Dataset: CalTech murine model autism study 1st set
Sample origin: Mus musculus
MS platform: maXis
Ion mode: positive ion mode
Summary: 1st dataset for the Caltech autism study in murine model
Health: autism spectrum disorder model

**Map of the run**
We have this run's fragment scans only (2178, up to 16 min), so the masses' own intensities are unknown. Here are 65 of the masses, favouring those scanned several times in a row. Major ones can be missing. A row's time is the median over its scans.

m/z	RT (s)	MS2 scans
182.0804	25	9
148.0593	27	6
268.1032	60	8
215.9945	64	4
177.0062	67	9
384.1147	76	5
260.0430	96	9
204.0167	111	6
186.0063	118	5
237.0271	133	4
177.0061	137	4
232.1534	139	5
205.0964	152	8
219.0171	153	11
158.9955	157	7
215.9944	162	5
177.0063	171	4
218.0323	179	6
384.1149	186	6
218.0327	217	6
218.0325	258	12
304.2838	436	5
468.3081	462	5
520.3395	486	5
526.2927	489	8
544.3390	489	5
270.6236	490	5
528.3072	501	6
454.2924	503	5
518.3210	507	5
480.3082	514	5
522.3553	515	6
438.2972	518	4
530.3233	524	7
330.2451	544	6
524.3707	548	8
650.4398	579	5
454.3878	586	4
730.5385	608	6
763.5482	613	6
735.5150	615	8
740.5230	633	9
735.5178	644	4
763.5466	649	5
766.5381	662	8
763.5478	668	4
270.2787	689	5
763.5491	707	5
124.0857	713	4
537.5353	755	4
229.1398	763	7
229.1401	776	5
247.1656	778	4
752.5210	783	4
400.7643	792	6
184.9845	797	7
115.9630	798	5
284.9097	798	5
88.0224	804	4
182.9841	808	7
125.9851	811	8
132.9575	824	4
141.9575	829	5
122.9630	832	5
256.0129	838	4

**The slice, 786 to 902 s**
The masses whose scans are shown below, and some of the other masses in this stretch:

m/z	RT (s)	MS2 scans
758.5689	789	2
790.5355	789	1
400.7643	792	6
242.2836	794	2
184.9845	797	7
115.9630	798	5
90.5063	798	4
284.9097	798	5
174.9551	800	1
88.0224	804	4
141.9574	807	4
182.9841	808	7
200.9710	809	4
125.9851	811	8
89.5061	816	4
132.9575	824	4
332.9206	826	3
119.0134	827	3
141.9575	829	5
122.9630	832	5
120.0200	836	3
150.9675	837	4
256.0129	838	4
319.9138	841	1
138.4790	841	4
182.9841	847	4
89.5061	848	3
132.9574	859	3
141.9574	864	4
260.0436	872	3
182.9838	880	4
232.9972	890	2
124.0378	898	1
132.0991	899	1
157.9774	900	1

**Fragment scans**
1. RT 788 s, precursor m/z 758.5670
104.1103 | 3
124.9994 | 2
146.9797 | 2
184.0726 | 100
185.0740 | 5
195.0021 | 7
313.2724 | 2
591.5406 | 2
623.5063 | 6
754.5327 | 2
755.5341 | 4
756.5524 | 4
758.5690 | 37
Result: Tentatively the lipid PC 34:2 (C42H80NO8P, [M+H]+). Estimated probability 0.52.
Fragment ions: 184.0726 C5H15NO4P+; 758.5690 precursor

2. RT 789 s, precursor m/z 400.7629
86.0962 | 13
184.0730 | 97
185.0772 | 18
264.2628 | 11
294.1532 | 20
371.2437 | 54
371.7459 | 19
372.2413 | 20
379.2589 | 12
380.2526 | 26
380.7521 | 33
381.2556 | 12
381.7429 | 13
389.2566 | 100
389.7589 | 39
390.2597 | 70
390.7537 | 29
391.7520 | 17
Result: Not annotated.

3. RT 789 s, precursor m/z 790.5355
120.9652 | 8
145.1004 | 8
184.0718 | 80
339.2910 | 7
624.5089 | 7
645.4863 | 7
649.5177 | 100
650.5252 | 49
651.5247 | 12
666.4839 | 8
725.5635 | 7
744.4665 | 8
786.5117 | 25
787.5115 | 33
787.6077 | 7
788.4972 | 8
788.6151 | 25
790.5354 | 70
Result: Composition C45H77NO8P+; not identified further. Estimated probability 1.00. Likely class: Glycerophospholipids.
Fragment ions: 145.1004 C11H13+; 184.0718 C5H15NO4P+; 649.5177 C43H69O4+ (loss of C2H8NO4P); 650.5252 C39H73NO4P+ (loss of C6H4O4); 666.4839 C38H69NO6P+ (loss of C7H8O2); 790.5354 precursor

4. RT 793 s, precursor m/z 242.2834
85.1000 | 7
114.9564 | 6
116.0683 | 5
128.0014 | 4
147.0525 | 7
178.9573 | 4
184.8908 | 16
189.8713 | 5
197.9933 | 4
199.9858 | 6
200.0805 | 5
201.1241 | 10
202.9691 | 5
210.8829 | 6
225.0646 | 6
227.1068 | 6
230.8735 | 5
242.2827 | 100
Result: Best ion formula, uncertain: C16H36N+.

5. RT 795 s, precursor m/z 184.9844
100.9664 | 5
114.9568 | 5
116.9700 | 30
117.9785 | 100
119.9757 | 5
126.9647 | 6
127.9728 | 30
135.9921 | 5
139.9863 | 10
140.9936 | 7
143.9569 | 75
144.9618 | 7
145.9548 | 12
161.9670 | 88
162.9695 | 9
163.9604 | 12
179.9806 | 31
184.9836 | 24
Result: Reads as inorganic or metal-containing ion. Estimated probability 0.80.

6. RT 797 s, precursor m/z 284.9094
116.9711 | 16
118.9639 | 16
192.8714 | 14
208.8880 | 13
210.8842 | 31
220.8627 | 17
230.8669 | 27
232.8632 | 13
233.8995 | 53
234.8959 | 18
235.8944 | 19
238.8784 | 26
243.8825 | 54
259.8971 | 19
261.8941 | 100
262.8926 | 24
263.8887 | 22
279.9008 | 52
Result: Reads as inorganic or metal-containing ion. A better scan would help confirm this. Estimated probability 0.75.

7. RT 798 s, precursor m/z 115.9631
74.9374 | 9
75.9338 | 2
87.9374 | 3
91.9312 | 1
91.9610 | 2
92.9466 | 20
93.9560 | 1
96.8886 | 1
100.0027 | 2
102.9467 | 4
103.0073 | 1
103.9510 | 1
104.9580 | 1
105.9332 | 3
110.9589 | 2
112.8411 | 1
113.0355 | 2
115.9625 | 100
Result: Reads as inorganic or metal-containing ion. Estimated probability 0.80.

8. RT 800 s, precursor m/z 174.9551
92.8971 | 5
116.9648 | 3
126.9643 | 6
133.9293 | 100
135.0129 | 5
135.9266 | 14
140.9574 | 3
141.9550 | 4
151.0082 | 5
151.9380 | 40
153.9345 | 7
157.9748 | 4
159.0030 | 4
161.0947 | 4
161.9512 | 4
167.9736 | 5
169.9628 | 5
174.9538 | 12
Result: Reads as inorganic or metal-containing ion. Estimated probability 0.80.

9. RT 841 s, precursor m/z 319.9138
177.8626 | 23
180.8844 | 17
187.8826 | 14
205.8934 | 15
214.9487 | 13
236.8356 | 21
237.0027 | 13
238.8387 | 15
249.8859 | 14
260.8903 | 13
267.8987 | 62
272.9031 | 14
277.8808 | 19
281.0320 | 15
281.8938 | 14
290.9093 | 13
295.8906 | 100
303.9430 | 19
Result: No confident match or formula.

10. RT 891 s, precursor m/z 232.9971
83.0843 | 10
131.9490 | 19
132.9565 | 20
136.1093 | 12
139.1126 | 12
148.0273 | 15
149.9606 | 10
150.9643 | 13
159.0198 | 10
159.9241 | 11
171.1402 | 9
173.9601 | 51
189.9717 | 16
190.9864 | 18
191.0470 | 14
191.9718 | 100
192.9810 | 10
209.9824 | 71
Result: Mass differences fit C2H2O to 190.9864.

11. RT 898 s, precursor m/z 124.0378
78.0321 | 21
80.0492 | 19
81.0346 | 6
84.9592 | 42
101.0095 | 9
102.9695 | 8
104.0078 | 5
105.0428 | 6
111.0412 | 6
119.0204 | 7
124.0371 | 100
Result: Mass differences fit CH2O2 to 78.0321.

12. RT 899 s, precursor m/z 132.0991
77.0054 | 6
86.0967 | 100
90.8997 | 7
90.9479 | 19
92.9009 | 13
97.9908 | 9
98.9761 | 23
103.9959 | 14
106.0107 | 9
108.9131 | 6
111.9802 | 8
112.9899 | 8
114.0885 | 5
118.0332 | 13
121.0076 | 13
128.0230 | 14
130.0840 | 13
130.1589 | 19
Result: Unknown.

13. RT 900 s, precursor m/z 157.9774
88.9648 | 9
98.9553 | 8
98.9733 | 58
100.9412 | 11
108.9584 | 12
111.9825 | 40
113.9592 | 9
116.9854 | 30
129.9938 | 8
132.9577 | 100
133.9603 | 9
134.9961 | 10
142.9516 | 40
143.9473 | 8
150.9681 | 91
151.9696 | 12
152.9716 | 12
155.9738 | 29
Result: Reads as inorganic or metal-containing ion. Estimated probability 0.80.

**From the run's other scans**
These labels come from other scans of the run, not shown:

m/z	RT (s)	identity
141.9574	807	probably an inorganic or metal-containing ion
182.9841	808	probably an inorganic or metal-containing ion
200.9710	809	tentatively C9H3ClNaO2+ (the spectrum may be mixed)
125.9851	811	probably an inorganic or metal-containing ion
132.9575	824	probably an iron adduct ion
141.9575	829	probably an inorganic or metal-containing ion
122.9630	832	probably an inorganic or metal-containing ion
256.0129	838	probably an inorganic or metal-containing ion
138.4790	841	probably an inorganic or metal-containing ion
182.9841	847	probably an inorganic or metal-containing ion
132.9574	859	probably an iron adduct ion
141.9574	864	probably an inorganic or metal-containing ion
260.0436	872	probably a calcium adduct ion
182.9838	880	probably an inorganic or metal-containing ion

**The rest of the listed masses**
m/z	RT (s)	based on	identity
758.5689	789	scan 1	tentatively PC 34:2, C42H80NO8P [M+H]+
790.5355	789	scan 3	C45H77NO8P+
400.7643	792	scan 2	unassigned
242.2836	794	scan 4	tentatively C16H36N+
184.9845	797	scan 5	probably an inorganic or metal-containing ion
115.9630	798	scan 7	probably an inorganic or metal-containing ion
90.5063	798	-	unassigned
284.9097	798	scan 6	probably an inorganic or metal-containing ion
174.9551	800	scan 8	probably an inorganic or metal-containing ion
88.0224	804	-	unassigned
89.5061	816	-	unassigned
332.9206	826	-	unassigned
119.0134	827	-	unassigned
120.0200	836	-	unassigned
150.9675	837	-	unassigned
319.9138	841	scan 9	unassigned
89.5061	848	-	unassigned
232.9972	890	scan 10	unassigned
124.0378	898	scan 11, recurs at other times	unassigned (perhaps background, or a peak's tail)
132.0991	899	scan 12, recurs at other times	unassigned (perhaps background, or a peak's tail)
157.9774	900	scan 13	probably an inorganic or metal-containing ion